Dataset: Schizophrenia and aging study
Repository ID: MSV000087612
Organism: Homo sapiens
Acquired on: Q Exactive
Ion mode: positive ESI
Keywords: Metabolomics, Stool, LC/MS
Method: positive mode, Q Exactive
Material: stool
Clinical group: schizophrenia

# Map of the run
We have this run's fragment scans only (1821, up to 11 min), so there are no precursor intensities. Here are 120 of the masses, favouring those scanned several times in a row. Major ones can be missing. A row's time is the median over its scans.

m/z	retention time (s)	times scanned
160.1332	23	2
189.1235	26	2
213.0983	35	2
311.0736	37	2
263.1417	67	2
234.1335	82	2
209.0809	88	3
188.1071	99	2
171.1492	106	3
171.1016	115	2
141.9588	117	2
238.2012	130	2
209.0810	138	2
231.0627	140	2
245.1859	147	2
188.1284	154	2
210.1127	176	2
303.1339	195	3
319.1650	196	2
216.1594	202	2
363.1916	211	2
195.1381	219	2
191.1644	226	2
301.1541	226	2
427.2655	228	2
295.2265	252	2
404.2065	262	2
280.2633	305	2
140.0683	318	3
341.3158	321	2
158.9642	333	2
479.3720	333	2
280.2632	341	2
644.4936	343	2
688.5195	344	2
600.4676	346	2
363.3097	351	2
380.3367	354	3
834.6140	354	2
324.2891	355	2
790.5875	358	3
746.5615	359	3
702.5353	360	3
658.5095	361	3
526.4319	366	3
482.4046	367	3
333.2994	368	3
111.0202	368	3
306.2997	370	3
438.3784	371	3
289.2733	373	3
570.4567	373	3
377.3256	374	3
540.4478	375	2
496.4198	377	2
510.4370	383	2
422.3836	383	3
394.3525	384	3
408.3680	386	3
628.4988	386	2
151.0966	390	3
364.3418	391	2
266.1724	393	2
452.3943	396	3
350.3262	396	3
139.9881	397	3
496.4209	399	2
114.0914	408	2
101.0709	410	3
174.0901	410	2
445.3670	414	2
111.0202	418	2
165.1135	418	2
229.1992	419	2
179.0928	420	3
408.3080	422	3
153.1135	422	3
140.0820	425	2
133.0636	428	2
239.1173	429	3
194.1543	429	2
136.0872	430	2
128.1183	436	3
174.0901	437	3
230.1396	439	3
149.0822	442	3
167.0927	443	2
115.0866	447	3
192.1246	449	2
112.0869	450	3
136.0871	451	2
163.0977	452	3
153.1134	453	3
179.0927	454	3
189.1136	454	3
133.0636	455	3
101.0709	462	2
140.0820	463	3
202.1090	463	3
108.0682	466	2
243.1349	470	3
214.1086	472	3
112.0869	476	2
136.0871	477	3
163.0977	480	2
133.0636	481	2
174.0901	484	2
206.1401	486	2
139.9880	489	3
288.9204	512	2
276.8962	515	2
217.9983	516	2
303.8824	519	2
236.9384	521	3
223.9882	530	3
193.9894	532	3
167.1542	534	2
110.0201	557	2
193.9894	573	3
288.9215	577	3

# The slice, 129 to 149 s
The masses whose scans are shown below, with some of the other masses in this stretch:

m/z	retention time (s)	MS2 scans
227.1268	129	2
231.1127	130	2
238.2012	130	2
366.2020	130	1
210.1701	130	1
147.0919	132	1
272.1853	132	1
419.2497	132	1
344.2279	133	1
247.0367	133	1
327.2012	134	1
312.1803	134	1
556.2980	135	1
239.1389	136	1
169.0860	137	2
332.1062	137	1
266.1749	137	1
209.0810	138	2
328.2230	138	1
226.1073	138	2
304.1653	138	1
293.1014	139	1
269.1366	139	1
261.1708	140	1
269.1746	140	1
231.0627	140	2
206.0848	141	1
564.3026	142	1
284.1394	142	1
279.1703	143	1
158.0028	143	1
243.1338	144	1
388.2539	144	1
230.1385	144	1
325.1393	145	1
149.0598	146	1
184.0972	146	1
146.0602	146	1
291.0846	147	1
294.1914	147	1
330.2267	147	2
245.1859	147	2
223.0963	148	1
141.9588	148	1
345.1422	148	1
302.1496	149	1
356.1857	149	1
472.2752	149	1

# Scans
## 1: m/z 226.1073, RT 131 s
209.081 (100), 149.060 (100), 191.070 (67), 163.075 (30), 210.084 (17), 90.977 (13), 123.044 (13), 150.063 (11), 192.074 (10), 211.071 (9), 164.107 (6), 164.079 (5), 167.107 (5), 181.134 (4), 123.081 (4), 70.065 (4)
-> [M+NH4]+ of C11H12O4; a weak lead is 5-(3,4-Dihydroxybenzyl)-4,5-dihydrofuran-2(3H)-one, O=C1CCC(Cc2ccc(O)c(O)c2)O1 or something close to it.
Annotated peaks: 123.044 = C7H7O2+ | 123.081 = C8H11O+ | 149.060 = C9H9O2+ (C2H7NO2 lost) | 163.075 = C10H11O2+ (CH5NO2 lost) | 164.107 = C10H14NO+ (CH2O3 lost) | 167.107 = C10H15O2+ (CHNO2 lost) | 191.070 = C11H11O3+ (H2O + NH3 lost) | 209.081 = C11H13O4+ (NH3 lost)
Structure candidates, most likely first: 5-(3,4-Dihydroxybenzyl)-4,5-dihydrofuran-2(3H)-one, O=C1CCC(Cc2ccc(O)c(O)c2)O1 as [M+NH4]+, p=0.37 | 5-(3',5'-dihydroxyphenyl)-gamma-valerolactone, O=C1CCC(Cc2cc(O)cc(O)c2)O1 as [M+NH4]+, p=0.12 | 4-amino-5-(3,4-dihydroxyphenyl)pentanoic acid, NC(CCC(=O)O)Cc1ccc(O)c(O)c1 as [M+H]+, p=0.07 | 5-[(2,3-dihydroxyphenyl)methyl]oxolan-2-one, O=C1CCC(Cc2cccc(O)c2O)O1 as [M+NH4]+, p=0.05 | 4-[2-(3,4-dihydroxyphenyl)ethyl]oxetan-2-one, O=C1CC(CCc2ccc(O)c(O)c2)O1 as [M+NH4]+, p=0.04 | something else, p=0.35

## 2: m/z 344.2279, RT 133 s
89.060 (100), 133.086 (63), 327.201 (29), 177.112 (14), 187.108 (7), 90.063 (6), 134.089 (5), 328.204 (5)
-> Best structure, with high confidence: heptaethylene glycol, OCCOCCOCCOCCOCCOCCOCCO (C14H30O8, [M+NH4]+). Class: Organooxygen compounds.
Annotated peaks: 89.060 = C4H9O2+ | 133.086 = C6H13O3+ | 177.112 = C8H17O4+ | 327.201 = C14H31O8+ (NH3 lost)
Structure candidates for C14H30O8 [M+NH4]+, most likely first: heptaethylene glycol, OCCOCCOCCOCCOCCOCCOCCO, p=0.96 | something else, p=0.04

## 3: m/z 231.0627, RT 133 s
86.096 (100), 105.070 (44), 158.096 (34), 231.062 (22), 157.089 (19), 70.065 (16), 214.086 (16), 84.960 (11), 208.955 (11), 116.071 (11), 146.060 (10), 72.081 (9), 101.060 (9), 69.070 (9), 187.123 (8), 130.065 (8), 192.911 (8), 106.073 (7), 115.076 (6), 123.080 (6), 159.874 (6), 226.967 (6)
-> Elutes with scan 1, and the two masses fit one molecule, C11H12O4, as [M+NH4]+ there and [M+Na]+ here. From this scan alone: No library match. No formula scored well. Small ions: 123.080 C8H11O+, 116.071 C5H10NO2+, 105.070 C8H9+, 101.060 C5H9O2+, 86.096 C5H12N+, 72.081 C4H10N+, 70.065 C4H8N+, 69.070 C5H9+.

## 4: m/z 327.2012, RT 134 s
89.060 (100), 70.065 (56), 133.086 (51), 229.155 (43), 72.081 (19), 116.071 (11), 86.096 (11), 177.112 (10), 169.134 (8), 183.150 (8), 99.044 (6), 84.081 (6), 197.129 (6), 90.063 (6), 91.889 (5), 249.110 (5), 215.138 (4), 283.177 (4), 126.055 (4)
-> Comes out with scan 2, and the two masses fit one molecule, C14H30O8, as [M+NH4]+ there and [M+H]+ here. Going by this scan only: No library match. No formula scored well. Small ions: 169.134 C9H17N2O+, 133.086 C6H13O3+, 116.071 C5H10NO2+, 99.044 C5H7O2+, 89.060 C4H9O2+, 86.096 C5H12N+, 84.081 C5H10N+, 72.081 C4H10N+, 70.065 C4H8N+.

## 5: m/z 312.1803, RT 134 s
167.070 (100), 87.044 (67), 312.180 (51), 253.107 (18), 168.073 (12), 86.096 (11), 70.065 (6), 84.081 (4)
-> Ion C16H26NO5+, likely [M]+ of C16H26NO5; structure open.
Annotated peaks: 70.065 = C4H8N+ | 84.081 = C5H10N+ | 86.096 = C5H12N+ | 87.044 = C4H7O2+ | 167.070 = C9H11O3+ | 253.107 = C13H17O5+ (C3H9N lost) | 312.180 = C16H26NO5+ precursor

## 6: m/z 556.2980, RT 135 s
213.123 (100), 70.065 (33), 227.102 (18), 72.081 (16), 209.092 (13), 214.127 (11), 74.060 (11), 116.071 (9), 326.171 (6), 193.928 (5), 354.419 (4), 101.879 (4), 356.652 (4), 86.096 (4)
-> Ion C25H42N5O9+, likely [M+H]+ of C25H41N5O9; structure open. Class: Polypeptides.
Annotated peaks: 70.065 = C4H8N+ | 72.081 = C4H10N+ | 74.060 = C3H8NO+ | 86.096 = C5H12N+ | 116.071 = C5H10NO2+ | 209.092 = C10H13N2O3+ | 213.123 = C10H17N2O3+ | 227.102 = C10H15N2O4+ | 326.171 = C15H24N3O5+
Structure candidates for C25H41N5O9 [M+H]+, most likely first: CC(=O)NC(C(=O)NC(C(=O)NC(C(=O)N1CCCC1C(=O)N1CCCC1C(=O)O)C(C)C)C(C)O)C(C)O (in silico), p=0.20 | something else, p=0.80

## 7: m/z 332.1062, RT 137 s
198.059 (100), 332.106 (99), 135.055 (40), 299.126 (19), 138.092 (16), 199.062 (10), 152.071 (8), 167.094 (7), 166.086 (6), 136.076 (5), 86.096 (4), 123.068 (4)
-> Ion C16H18N3O3S+, likely [M+H]+ of C16H17N3O3S; structure open. Class: Benzimidazoles.
Annotated peaks: 86.096 = C5H12N+ | 135.055 = C7H7N2O+ | 136.076 = C8H10NO+ | 138.092 = C8H12NO+ | 152.071 = C8H10NO2+ | 166.086 = C9H12NO2+ | 198.059 = C9H12NO2S+ | 299.126 = C16H17N3O3+• | 332.106 = C16H18N3O3S+ precursor
Structure candidates for C16H17N3O3S [M+H]+, most likely first: COc1c(CO)cnc(CSc2nc3ccc(O)cc3[nH]2)c1C (in silico), p=0.15 | COc1c(C)cnc(CSc2nc3ccc(O)cc3[nH]2)c1OC, p=0.08 | something else, p=0.77

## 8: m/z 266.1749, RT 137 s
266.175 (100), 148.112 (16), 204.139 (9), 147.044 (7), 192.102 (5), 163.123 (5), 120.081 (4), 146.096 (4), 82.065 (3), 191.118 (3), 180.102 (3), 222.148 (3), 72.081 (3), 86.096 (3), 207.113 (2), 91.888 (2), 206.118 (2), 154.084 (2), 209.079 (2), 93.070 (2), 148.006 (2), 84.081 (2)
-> Composition C15H24NO3+; not identified further.
Annotated peaks: 72.081 = C4H10N+ | 82.065 = C5H8N+ | 84.081 = C5H10N+ | 86.096 = C5H12N+ | 93.070 = C7H9+ | 120.081 = C8H10N+ | 146.096 = C10H12N+ | 148.112 = C10H14N+ | 180.102 = C10H14NO2+ (C5H10O lost) | 192.102 = C11H14NO2+ (C4H10O lost) | 204.139 = C13H18NO+ (C2H6O2 lost) | 206.118 = C12H16NO2+ (C3H8O lost) | 222.148 = C13H20NO2+ (C2H4O lost) | 266.175 = C15H24NO3+ precursor

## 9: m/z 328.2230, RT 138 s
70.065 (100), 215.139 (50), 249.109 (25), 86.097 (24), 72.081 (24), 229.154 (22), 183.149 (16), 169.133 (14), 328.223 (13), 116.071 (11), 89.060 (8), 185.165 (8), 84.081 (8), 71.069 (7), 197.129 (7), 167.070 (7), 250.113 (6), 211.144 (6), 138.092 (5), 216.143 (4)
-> Ion C16H30N3O4+, likely [M+H]+ of C16H29N3O4; structure open.
Annotated peaks: 70.065 = C4H8N+ | 72.081 = C4H10N+ | 84.081 = C5H10N+ | 86.097 = C5H12N+ | 116.071 = C5H10NO2+ | 138.092 = C8H12NO+ | 167.070 = C9H11O3+ | 169.133 = C9H17N2O+ | 183.149 = C10H19N2O+ | 185.165 = C10H21N2O+ | 197.129 = C10H17N2O2+ | 211.144 = C11H19N2O2+ | 215.139 = C10H19N2O3+ | 229.154 = C11H21N2O3+ (C5H9NO lost) | 328.223 = C16H30N3O4+ precursor
Structure candidates for C16H29N3O4 [M+H]+, most likely first: Ile-Pro-Val, CCC(C)C(N)C(=O)N1CCCC1C(=O)NC(C(=O)O)C(C)C, p=0.28 | Leu-Pro-Val, CC(C)CC(N)C(=O)N1CCCC1C(=O)NC(C(=O)O)C(C)C, p=0.10 | CCC(C)C(NC(=O)C1CCCN1C(=O)C(N)C(C)C)C(=O)O, p=0.03 | something else, p=0.59

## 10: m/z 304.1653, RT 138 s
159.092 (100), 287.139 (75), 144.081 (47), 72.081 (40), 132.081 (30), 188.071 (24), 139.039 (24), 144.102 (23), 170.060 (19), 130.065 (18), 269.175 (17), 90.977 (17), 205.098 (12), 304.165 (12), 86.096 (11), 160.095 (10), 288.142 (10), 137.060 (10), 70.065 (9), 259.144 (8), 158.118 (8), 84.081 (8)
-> [M+H]+ of C16H21N3O3; probably Val-trp, CC(C)C(N)C(=O)NC(Cc1c[nH]c2ccccc12)C(=O)O or a near isomer. Class: Carboxylic acids and derivatives.
Annotated peaks: 70.065 = C4H8N+ | 72.081 = C4H10N+ | 84.081 = C5H10N+ | 86.096 = C5H12N+ | 130.065 = C9H8N+ | 132.081 = C9H10N+ | 137.060 = C8H9O2+ | 139.039 = C7H7O3+ | 144.081 = C10H10N+ | 144.102 = C7H14NO2+ | 158.118 = C8H16NO2+ | 159.092 = C10H11N2+ | 170.060 = C11H8NO+ | 188.071 = C11H10NO2+ | 205.098 = C11H13N2O2+ (C5H9NO lost) | 259.144 = C15H19N2O2+ (CH3NO lost) | 287.139 = C16H19N2O3+ (NH3 lost) | 304.165 = C16H22N3O3+ precursor

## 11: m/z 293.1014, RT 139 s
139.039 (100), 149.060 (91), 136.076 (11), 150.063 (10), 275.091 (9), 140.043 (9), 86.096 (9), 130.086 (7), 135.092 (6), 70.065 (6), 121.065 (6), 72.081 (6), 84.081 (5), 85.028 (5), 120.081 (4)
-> Ion C15H17O6+, likely [M+H]+ of C15H16O6; structure open. Class: Linear 1,3-diarylpropanoids.
Annotated peaks: 85.028 = C4H5O2+ | 121.065 = C8H9O+ | 139.039 = C7H7O3+ | 149.060 = C9H9O2+ | 275.091 = C15H15O5+ (H2O lost)
Structure candidates for C15H16O6 [M+H]+, most likely first: Oc1cc(O)c(CC(O)Cc2ccc(O)c(O)c2)c(O)c1, p=0.10 | Oc1cc(O)cc(CC(O)Cc2c(O)cc(O)cc2O)c1, p=0.10 | 2-[3-(2,4,6-trihydroxyphenyl)propyl]benzene-1,3,5-triol, Oc1cc(O)c(CCCc2c(O)cc(O)cc2O)c(O)c1, p=0.05 | something else, p=0.75

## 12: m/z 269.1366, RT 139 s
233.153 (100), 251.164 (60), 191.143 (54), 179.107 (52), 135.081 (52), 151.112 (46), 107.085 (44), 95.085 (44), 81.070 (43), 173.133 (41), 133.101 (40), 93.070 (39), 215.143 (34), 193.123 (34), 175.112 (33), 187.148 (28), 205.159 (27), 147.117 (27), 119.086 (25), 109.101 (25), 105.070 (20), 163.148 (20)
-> Tentative composition C12H22NaO5+.
Annotated peaks: 81.070 = C6H9+ | 93.070 = C7H9+ | 95.085 = C7H11+ | 105.070 = C8H9+ | 107.085 = C8H11+ | 109.101 = C8H13+ | 119.086 = C9H11+ | 133.101 = C10H13+ | 135.081 = C9H11O+ | 147.117 = C11H15+ | 151.112 = C10H15O+ | 175.112 = C12H15O+ | 179.107 = C11H15O2+ | 193.123 = C12H17O2+

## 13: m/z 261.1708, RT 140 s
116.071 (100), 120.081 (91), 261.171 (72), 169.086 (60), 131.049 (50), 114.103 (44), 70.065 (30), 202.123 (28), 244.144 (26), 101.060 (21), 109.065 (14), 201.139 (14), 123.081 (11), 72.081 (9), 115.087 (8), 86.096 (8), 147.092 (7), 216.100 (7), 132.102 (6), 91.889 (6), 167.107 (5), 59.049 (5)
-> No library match. No formula scored well. Mass differences fit NH3 to 244.144. Small ions: 147.092 C9H11N2+, 120.081 C8H10N+, 115.087 C5H11N2O+, 114.103 C5H12N3+, 101.060 C5H9O2+, 86.096 C5H12N+, 72.081 C4H10N+, 70.065 C4H8N+.

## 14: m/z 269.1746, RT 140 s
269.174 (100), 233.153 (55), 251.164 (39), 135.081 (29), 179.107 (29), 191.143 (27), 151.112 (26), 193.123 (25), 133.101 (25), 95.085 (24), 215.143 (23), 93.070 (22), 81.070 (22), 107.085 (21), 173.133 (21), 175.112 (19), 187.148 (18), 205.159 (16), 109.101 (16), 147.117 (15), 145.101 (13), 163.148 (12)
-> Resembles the [M+H-H2O]+ spectrum of Dihydroartemisinin (CC1CCC2C(C)C(O)OC3OC4(C)CCC1C32OO4, m/z 267.1591); the precursor differs by +H2. That gives C15H25O4+. The scaffold is a hypothesis.
Annotated peaks: 81.070 = C6H9+ | 93.070 = C7H9+ | 95.085 = C7H11+ | 107.085 = C8H11+ | 109.101 = C8H13+ | 133.101 = C10H13+ | 135.081 = C9H11O+ | 145.101 = C11H13+ | 147.117 = C11H15+ | 151.112 = C10H15O+ | 163.148 = C12H19+ | 173.133 = C13H17+ | 175.112 = C12H15O+ | 187.148 = C14H19+ | 191.143 = C13H19O+ (C2H6O3 lost) | 193.123 = C12H17O2+ (C3H8O2 lost) | 205.159 = C14H21O+ (CH2O2 + H2O lost) | 215.143 = C15H19O+ (3 H2O lost) | 233.153 = C15H21O2+ (2 H2O lost) | 251.164 = C15H23O3+ (H2O lost) | 269.174 = C15H25O4+ precursor

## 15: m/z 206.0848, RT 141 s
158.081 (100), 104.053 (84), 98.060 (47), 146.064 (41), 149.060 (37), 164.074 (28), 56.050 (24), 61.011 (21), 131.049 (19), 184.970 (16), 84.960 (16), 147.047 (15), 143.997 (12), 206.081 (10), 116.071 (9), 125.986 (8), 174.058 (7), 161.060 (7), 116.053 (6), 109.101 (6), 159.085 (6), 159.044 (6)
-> Likely methyl (2S)-2-acetamido-4-methylsulfanylbutanoate, COC(=O)C(CCSC)NC(C)=O (C8H15NO3S, [M+H]+). Class: Carboxylic acids and derivatives.
Annotated peaks: 56.050 = C3H6N+ | 61.011 = C2H5S+ | 98.060 = C5H8NO+ | 104.053 = C4H10NS+ | 109.101 = C8H13+ (H3NO3S lost) | 116.053 = C5H10NS+ (C3H6O3 lost) | 116.071 = C5H10NO2+ (C3H6OS lost) | 146.064 = C6H12NOS+ (C2H4O2 lost) | 147.047 = C6H11O2S+ (C2H5NO lost) | 158.081 = C7H12NO3+ (CH4S lost) | 164.074 = C6H14NO2S+ (C2H2O lost) | 174.058 = C7H12NO2S+ (CH4O lost)
Structure candidates for C8H15NO3S [M+H]+, most likely first: methyl (2S)-2-acetamido-4-methylsulfanylbutanoate, COC(=O)C(CCSC)NC(C)=O, p=0.74 | something else, p=0.26

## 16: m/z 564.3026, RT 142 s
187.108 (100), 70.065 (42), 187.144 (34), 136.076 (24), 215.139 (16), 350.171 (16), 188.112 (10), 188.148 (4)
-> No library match. No formula scored well. Small ions: 136.076 C8H10NO+, 70.065 C4H8N+.

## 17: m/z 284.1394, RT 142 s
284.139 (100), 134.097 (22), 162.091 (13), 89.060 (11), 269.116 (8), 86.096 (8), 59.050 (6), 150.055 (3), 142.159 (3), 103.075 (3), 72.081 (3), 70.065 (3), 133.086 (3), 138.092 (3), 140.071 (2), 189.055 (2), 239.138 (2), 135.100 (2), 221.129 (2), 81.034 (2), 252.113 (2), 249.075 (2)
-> Ion C16H18N3O2+, likely [M+H]+ of C16H17N3O2; structure open.
Annotated peaks: 59.050 = C3H7O+ | 70.065 = C4H8N+ | 72.081 = C4H10N+ | 81.034 = C5H5O+ | 86.096 = C5H12N+ | 103.075 = C5H11O2+ | 134.097 = C9H12N+ | 138.092 = C8H12NO+ | 140.071 = C7H10NO2+ | 150.055 = C8H8NO2+ | 162.091 = C10H12NO+ | 252.113 = C15H14N3O+ (CH4O lost) | 269.116 = C15H15N3O2+• | 284.139 = C16H18N3O2+ precursor

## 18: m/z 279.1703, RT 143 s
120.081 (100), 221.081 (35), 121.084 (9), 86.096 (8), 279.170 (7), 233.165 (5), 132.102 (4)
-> [M+H]+, C15H22N2O3, c1cccc(CC(N)C(=O)NC(CC(C)C)C(=O)O)c1, H-Phe-Leu-OH [level 2] The isomer Phenylalanylisoleucine (CCC(C)C(NC(=O)C(N)Cc1ccccc1)C(=O)O) fits about as well. Belongs to Organic acids and derivatives > Carboxylic acids and derivatives.
Annotated peaks: 86.096 = C5H12N+ | 120.081 = C8H10N+ | 132.102 = C6H14NO2+ | 233.165 = C14H21N2O+ (CH2O2 lost) | 279.170 = C15H23N2O3+ precursor

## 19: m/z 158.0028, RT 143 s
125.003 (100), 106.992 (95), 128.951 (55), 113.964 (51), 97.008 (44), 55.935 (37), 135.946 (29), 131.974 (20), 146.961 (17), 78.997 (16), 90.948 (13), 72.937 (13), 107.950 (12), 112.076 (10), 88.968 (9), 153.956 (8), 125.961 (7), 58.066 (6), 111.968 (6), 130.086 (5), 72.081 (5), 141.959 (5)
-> Likely iron adduct ion: FeC5H10O2+. This scan alone may not settle the call.

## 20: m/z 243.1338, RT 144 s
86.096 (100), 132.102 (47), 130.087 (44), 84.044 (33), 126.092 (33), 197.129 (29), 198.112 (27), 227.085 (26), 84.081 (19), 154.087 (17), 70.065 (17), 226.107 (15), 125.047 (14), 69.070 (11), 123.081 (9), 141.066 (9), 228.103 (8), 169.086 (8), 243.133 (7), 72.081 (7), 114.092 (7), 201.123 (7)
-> Ion C11H19N2O4+, likely [M+H]+ of C11H18N2O4; structure open.
Annotated peaks: 69.070 = C5H9+ | 70.065 = C4H8N+ | 72.081 = C4H10N+ | 84.044 = C4H6NO+ | 84.081 = C5H10N+ | 86.096 = C5H12N+ | 114.092 = C6H12NO+ | 123.081 = C8H11O+ | 125.047 = C6H7NO2+• | 126.092 = C7H12NO+ | 130.087 = C6H12NO2+ | 132.102 = C6H14NO2+ | 141.066 = C6H9N2O2+ | 154.087 = C8H12NO2+ (C3H7NO2 lost) | 169.086 = C9H13O3+ (C2H6N2O lost) | 197.129 = C10H17N2O2+ (CH2O2 lost) | 198.112 = C10H16NO3+ (CH3NO lost) | 201.123 = C9H17N2O3+ (C2H2O lost) | 226.107 = C11H16NO4+ (NH3 lost) | 243.133 = C11H19N2O4+ precursor

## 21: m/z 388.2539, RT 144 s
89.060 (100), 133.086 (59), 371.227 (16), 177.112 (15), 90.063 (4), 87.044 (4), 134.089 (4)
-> Likely Octaethylene glycol, OCCOCCOCCOCCOCCOCCOCCOCCO (C16H34O9, [M+NH4]+). Class: Organooxygen compounds.
Annotated peaks: 87.044 = C4H7O2+ | 89.060 = C4H9O2+ | 133.086 = C6H13O3+ | 177.112 = C8H17O4+ | 371.227 = C16H35O9+ (NH3 lost)
Structure candidates for C16H34O9 [M+NH4]+, most likely first: Octaethylene glycol, OCCOCCOCCOCCOCCOCCOCCOCCO, p=0.90 | something else, p=0.10

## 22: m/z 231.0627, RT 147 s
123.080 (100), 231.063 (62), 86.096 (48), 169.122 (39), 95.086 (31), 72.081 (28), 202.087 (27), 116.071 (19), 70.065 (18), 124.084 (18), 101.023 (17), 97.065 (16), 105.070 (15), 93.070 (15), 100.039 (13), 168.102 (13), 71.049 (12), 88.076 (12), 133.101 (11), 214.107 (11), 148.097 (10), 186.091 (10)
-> This mass peaks at the same time as that of scan 1, and the two masses fit one molecule, C11H12O4, as [M+NH4]+ there and [M+Na]+ here. Going by this scan only: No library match. No formula scored well. Small ions: 123.080 C8H11O+, 116.071 C5H10NO2+, 105.070 C8H9+, 101.023 C4H5O3+, 100.039 C4H6NO2+, 97.065 C6H9O+, 95.086 C7H11+, 93.070 C7H9+, 88.076 C4H10NO+, 86.096 C5H12N+, 72.081 C4H10N+, 71.049 C4H7O+, 70.065 C4H8N+.

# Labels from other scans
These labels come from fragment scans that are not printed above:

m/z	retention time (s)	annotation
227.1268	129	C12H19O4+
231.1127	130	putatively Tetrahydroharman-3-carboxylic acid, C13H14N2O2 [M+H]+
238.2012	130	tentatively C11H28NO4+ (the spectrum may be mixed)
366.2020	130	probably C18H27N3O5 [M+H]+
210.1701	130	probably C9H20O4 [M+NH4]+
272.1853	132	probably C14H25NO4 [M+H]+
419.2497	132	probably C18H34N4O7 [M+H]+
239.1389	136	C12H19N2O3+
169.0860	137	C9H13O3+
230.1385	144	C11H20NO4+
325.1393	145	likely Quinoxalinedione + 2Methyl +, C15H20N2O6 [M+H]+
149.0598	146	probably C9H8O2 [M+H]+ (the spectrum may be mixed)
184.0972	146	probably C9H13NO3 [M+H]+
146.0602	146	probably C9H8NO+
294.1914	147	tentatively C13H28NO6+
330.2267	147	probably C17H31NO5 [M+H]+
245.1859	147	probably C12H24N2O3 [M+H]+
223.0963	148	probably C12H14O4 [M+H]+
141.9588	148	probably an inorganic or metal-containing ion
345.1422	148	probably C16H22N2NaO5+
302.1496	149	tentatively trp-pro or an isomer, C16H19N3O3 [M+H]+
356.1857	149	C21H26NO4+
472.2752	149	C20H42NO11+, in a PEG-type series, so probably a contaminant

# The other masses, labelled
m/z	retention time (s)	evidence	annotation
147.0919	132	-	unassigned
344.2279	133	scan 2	heptaethylene glycol, C14H30O8 [M+NH4]+, usually a lab contaminant
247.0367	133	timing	probably [M+K]+ of the molecule that gives 226.1073 (C11H12O4)
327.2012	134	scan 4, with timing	probably [M+H]+ of the molecule that gives 344.2279 (heptaethylene glycol), usually a lab contaminant
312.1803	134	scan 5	probably C16H26NO5 [M]+
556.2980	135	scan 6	probably C25H41N5O9 [M+H]+
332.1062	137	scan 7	probably C16H17N3O3S [M+H]+
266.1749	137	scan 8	C15H24NO3+
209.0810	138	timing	probably [M+H]+ of the molecule that gives 226.1073 (C11H12O4)
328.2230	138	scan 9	probably C16H29N3O4 [M+H]+
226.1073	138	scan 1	tentatively 5-(3,4-Dihydroxybenzyl)-4,5-dihydrofuran-2(3H)-one or an isomer, C11H12O4 [M+NH4]+
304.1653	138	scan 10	likely Val-trp or an isomer, C16H21N3O3 [M+H]+
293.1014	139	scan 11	probably C15H16O6 [M+H]+
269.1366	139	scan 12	tentatively C12H22NaO5+
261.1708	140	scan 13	unassigned
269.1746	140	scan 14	C15H25O4+
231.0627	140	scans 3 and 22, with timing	probably [M+Na]+ of the molecule that gives 226.1073 (C11H12O4)
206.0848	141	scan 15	likely methyl (2S)-2-acetamido-4-methylsulfanylbutanoate, C8H15NO3S [M+H]+
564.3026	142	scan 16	unassigned
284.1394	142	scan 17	probably C16H17N3O2 [M+H]+
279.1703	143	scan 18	putatively H-Phe-Leu-OH or an isomer, C15H22N2O3 [M+H]+
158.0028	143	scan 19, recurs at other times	probably an iron adduct ion (perhaps background, or a peak's tail)
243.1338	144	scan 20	probably C11H18N2O4 [M+H]+
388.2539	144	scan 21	likely Octaethylene glycol, C16H34O9 [M+NH4]+, usually a lab contaminant
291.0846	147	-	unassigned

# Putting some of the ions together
- At 133 s, 2 masses probably come from one molecule, heptaethylene glycol (C14H30O8), usually a lab contaminant: 344.2279 [M+NH4]+ and 327.2012 [M+H]+.
- At 138 s, 4 masses probably come from one molecule, tentatively 5-(3,4-Dihydroxybenzyl)-4,5-dihydrofuran-2(3H)-one or an isomer (C11H12O4): 226.1073 [M+NH4]+, 209.0810 [M+H]+, 231.0627 [M+Na]+ and 247.0367 [M+K]+.